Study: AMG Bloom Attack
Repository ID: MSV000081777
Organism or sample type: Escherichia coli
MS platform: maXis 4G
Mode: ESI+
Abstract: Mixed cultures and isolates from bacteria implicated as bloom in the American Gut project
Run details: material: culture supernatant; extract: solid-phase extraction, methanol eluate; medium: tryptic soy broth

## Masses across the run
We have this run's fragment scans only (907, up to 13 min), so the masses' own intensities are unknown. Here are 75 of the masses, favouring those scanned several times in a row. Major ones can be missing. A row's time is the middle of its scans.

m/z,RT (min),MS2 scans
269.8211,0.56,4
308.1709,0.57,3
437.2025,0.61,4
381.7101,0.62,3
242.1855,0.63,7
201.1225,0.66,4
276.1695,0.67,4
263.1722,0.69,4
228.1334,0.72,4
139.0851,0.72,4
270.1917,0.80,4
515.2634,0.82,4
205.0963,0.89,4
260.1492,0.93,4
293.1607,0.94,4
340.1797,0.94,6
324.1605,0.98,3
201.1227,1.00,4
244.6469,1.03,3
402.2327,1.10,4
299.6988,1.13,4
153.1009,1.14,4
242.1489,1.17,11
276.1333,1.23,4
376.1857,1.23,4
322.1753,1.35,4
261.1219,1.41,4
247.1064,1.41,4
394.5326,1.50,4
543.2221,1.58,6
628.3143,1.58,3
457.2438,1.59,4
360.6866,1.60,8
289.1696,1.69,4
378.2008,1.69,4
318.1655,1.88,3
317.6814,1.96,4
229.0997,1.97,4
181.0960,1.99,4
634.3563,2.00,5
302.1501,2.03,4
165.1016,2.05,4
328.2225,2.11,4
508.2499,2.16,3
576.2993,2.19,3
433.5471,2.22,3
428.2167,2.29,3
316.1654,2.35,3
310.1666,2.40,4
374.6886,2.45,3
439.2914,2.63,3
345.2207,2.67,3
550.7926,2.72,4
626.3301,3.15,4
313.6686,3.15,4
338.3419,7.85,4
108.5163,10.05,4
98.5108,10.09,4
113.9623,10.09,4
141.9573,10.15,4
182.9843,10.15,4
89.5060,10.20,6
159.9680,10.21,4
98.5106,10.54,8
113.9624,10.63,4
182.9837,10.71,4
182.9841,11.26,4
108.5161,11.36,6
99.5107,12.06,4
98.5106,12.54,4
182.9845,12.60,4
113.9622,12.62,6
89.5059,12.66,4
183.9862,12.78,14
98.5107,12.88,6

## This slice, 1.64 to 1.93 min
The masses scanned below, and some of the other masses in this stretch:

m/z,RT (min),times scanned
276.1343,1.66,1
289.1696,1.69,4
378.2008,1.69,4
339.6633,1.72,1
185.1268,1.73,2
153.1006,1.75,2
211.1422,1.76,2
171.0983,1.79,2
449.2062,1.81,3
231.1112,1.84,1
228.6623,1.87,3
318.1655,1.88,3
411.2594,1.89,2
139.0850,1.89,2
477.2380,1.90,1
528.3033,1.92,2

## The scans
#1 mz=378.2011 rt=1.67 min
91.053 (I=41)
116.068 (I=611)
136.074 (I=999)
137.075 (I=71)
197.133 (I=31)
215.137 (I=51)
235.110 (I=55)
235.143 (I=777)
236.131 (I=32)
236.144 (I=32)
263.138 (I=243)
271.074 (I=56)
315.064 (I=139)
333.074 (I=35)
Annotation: Tentatively Tyr-Val-Pro, CC(C)C(NC(=O)C(N)Cc1ccc(O)cc1)C(=O)N1CCCC1C(=O)O or a related isomer (C19H27N3O5, [M+H]+). Likely class: Carboxylic acids and derivatives.
Fragment ions:
- 91.053 C7H7+
- 136.074 C8H10NO+
- 215.137 C10H19N2O3+
- 235.110 C17H15O+
- 235.143 C13H19N2O2+
- 263.138 C14H19N2O3+

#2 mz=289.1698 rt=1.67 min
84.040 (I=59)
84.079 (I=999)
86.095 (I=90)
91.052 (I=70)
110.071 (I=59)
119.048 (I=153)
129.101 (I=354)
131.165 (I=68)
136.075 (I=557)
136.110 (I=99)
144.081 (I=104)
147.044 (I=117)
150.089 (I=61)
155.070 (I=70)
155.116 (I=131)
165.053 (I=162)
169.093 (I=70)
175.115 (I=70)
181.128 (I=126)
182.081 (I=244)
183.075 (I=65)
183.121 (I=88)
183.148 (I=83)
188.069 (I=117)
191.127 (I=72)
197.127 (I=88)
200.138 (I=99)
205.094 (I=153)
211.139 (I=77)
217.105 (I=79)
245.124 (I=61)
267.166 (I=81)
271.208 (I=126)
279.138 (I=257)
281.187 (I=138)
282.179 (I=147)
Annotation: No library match. No confident formula. Low-mass fragments fit 144.081 C10H10N+, 86.095 C5H12N+, 84.079 C5H10N+.

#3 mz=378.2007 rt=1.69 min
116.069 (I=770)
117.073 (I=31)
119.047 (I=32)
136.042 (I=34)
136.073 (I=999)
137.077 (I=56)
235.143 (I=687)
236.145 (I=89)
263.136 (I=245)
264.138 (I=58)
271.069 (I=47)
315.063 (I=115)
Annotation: Likely Tyr-Val-Pro, CC(C)C(NC(=O)C(N)Cc1ccc(O)cc1)C(=O)N1CCCC1C(=O)O or a close isomer (C19H27N3O5, [M+H]+). Likely class: Carboxylic acids and derivatives.
Fragment ions:
- 116.069 C5H10NO2+
- 235.143 C13H19N2O2+
- 263.136 C14H19N2O3+

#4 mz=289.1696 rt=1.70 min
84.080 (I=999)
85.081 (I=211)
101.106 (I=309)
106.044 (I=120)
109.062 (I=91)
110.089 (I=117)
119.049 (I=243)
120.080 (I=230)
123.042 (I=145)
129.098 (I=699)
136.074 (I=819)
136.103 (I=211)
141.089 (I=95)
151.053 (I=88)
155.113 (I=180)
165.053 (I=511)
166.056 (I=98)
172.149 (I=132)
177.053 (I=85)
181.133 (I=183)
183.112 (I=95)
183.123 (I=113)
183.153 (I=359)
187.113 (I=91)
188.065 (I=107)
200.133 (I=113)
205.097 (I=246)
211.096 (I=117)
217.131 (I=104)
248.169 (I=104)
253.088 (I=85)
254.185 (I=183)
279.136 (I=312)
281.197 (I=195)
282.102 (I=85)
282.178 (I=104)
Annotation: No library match. No confident formula. Low-mass fragments fit 101.106 C5H13N2+, 84.080 C5H10N+.

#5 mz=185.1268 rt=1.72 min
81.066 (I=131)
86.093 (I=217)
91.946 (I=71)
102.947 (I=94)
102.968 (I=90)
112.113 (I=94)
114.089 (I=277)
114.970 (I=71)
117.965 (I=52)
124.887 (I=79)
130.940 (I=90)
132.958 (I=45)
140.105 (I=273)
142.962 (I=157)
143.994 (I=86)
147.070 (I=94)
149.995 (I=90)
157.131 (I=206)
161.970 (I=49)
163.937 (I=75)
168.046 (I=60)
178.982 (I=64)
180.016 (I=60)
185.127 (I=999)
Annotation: The ion is C9H17N2O2+. A better scan would help confirm this.

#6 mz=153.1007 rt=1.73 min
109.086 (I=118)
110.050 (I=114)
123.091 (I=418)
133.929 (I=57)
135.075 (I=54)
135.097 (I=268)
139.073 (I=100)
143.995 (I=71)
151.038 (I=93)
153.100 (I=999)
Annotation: The ion is C8H13N2O+. A better scan would help confirm this.

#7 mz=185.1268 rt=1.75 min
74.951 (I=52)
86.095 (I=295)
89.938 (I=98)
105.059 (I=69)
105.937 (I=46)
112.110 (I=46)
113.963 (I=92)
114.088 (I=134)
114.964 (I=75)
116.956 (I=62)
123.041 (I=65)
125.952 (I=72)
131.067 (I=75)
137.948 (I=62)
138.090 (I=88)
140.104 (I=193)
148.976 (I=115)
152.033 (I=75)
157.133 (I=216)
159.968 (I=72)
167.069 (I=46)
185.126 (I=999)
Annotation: The ion is C9H17N2O2+. A better scan would help confirm this.

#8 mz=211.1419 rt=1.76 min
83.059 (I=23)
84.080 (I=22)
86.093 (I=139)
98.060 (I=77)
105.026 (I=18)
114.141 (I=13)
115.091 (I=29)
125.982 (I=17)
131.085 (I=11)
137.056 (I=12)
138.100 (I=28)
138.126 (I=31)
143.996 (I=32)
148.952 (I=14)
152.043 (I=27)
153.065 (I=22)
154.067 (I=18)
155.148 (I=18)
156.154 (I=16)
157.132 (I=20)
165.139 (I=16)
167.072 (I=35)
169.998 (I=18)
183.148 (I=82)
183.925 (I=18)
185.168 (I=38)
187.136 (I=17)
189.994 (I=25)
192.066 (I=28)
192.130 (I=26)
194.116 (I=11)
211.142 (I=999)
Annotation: The ion is C11H19N2O2+. A better scan would help confirm this.

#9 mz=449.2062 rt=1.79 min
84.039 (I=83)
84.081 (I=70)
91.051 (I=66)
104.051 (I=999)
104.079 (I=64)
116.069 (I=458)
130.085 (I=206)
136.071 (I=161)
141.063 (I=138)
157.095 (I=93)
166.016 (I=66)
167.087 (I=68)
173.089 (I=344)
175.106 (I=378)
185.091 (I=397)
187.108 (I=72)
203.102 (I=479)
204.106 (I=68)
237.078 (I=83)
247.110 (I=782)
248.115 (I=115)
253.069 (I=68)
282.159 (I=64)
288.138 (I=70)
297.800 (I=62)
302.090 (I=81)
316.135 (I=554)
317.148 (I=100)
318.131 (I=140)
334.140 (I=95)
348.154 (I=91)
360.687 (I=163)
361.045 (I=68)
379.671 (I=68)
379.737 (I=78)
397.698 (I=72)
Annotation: Likely CSCCC(NC(=O)C(NC(=O)C(N)C(C)O)C(C)O)C(=O)N1CCCC1C(=O)O or a close isomer (C18H32N4O7S, [M+H]+). Likely class: Carboxylic acids and derivatives.
Fragment ions:
- 84.081 C5H10N+
- 91.051 C2H7N2O2+
- 104.051 C4H10NS+
- 130.085 C6H12NO2+
- 136.071 C3H10N3O3+
- 166.016 C4H8NO4S+
- 167.087 C10H15S+
- 175.106 C7H15N2O3+
- 185.091 C8H13N2O3+
- 187.108 C8H15N2O3+
- 203.102 C8H15N2O4+
- 247.110 C10H19N2O3S+
- 253.069 C12H13O6+
- 282.159 C17H20N3O+
- 288.138 C12H22N3O3S+
- 348.154 C17H22N3O5+

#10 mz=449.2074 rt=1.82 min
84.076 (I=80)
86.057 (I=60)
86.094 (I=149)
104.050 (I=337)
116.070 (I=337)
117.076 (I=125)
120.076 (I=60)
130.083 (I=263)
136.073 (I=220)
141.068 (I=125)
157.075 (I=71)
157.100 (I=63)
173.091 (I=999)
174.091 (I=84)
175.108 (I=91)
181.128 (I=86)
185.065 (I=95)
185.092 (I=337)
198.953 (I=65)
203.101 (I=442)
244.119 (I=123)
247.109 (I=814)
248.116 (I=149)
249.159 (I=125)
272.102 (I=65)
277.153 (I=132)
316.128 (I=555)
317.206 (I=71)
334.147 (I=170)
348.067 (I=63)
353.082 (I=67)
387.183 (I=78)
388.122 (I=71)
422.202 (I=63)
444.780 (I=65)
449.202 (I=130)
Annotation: C18H33N4O7S+; most likely C18H32N4O7S as [M+H]+. No structure assigned.
Fragment ions:
- 104.050 C7H6N+
- 116.070 C5H10NO2+
- 120.076 C3H10N3O2+
- 141.068 C11H9+
- 157.075 C10H9N2+
- 157.100 C12H13+
- 173.091 C7H13N2O3+
- 174.091 C11H12NO+
- 175.108 C7H15N2O3+
- 181.128 C5H17N4O3+
- 185.092 C8H13N2O3+
- 203.101 C8H15N2O4+
- 244.119 C11H18NO5+
- 247.109 C10H19N2O3S+
- 249.159 C14H21N2O2+
- 277.153 C15H21N2O3+
- 316.128 C16H18N3O4+
- 317.206 C15H29N2O5+
- 387.183 C16H27N4O7+ loss of C2H6S
- 449.202 precursor
Chance of each structure for C18H32N4O7S [M+H]+:
- CSCCC(NC(=O)C(NC(=O)C(N)C(C)O)C(C)O)C(=O)N1CCCC1C(=O)O (37%)
- other (63%)

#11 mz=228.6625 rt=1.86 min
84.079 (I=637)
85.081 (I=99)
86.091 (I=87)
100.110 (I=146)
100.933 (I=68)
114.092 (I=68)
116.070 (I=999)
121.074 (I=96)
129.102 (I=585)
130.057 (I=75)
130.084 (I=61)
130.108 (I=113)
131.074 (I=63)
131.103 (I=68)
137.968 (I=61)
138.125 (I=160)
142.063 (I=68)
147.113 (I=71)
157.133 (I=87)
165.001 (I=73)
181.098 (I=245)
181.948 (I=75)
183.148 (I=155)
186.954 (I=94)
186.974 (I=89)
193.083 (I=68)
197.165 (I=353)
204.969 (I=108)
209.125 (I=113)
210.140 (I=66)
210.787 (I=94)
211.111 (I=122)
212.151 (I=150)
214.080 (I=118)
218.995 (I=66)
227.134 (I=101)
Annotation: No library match. No confident formula.

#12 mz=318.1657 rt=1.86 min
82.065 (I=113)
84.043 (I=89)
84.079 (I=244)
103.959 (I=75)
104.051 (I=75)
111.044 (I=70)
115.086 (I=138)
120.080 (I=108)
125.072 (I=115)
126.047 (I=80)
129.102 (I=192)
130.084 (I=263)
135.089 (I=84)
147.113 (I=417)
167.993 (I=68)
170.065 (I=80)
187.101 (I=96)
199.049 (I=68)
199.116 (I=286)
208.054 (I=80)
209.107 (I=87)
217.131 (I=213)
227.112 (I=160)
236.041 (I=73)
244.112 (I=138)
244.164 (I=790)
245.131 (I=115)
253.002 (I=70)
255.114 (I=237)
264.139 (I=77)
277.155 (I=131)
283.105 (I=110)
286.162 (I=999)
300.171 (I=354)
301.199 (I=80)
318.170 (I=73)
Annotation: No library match. No confident formula. Precursor loses C2H2O3 to 244.164, C8H13NO5 to 115.086. Low-mass fragments fit 125.072 C6H9N2O+, 115.086 C5H11N2O+, 82.065 C5H8N+.

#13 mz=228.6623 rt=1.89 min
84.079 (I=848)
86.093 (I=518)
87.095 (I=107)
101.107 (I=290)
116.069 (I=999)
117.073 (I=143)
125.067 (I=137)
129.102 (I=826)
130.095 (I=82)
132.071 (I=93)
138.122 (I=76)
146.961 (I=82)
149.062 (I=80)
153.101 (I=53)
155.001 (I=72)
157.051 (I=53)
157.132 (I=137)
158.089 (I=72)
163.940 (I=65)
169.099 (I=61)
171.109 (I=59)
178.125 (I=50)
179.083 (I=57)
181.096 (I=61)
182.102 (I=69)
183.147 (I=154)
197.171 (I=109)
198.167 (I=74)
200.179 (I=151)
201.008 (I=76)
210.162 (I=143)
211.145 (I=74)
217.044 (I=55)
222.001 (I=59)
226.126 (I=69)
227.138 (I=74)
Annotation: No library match. No confident formula.

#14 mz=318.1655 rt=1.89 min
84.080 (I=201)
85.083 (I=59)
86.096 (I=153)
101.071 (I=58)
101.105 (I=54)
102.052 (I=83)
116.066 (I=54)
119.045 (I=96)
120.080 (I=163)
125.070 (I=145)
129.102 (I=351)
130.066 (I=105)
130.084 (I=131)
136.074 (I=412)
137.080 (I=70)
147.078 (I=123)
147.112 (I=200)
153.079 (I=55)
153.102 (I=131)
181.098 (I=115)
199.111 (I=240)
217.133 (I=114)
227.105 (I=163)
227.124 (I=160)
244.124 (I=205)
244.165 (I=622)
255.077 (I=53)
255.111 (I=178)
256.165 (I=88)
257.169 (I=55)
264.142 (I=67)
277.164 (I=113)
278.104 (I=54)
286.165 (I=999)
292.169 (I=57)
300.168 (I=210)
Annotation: Ion formula probably C13H24N3O6+. This spectrum alone may not be enough to confirm it.
Fragment ions:
- 84.080 C5H10N+
- 86.096 C5H12N+
- 101.071 C4H9N2O+
- 119.045 C3H7N2O3+
- 120.080 C8H10N+
- 125.070 C6H9N2O+
- 129.102 C6H13N2O+
- 130.066 C9H8N+
- 130.084 C6H12NO2+
- 136.074 C8H10NO+
- 147.112 C6H15N2O2+
- 153.102 C8H13N2O+
- 181.098 C9H13N2O2+
- 227.124 C7H19N2O6+ loss of C6H5N
- 244.165 C11H22N3O3+ loss of C2H2O3
- 256.165 C12H22N3O3+ loss of CH2O3
- 264.142 C11H22NO6+ loss of C2H2N2
Chance of each structure for C13H23N3O6 [M+H]+:
- Leu-Asp-Ala, CC(C)CC(N)C(=O)NC(CC(=O)O)C(=O)NC(C)C(=O)O (9%)
- Ile-Asp-Ala, CCC(C)C(N)C(=O)NC(CC(=O)O)C(=O)NC(C)C(=O)O (5%)
- other (86%)

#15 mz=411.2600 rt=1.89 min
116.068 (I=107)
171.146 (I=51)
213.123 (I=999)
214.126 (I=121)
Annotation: Likely CC(C)C(N)C(=O)NC(C(=O)N1CCCC1C(=O)N1CCCC1C(=O)O)C(C)C or a close isomer (C20H34N4O5, [M+H]+). Likely class: Polypeptides.
Fragment ions:
- 213.123 C10H17N2O3+

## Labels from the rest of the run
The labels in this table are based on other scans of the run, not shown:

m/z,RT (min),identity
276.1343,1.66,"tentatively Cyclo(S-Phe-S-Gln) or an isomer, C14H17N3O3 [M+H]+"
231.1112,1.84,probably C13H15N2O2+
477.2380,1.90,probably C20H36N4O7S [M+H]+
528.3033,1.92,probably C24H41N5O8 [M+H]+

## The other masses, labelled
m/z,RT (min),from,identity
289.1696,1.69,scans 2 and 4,unlabelled
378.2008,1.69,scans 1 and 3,"likely Tyr-Val-Pro or an isomer, C19H27N3O5 [M+H]+"
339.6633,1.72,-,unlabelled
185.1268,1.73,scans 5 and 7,probably C9H17N2O2+
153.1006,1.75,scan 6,probably C8H13N2O+
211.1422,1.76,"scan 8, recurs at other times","probably C11H19N2O2+ (perhaps background, or a peak's tail)"
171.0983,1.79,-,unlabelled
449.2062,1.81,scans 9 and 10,"likely CSCCC(NC(=O)C(NC(=O)C(N)C(C)O)C(C)O)C(=O)N1CCCC1C(=O)O or an isomer, C18H32N4O7S [M+H]+"
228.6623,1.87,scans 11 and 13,unlabelled
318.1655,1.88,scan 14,tentatively C13H24N3O6+
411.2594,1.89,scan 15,"likely CC(C)C(N)C(=O)NC(C(=O)N1CCCC1C(=O)N1CCCC1C(=O)O)C(C)C or an isomer, C20H34N4O5 [M+H]+"
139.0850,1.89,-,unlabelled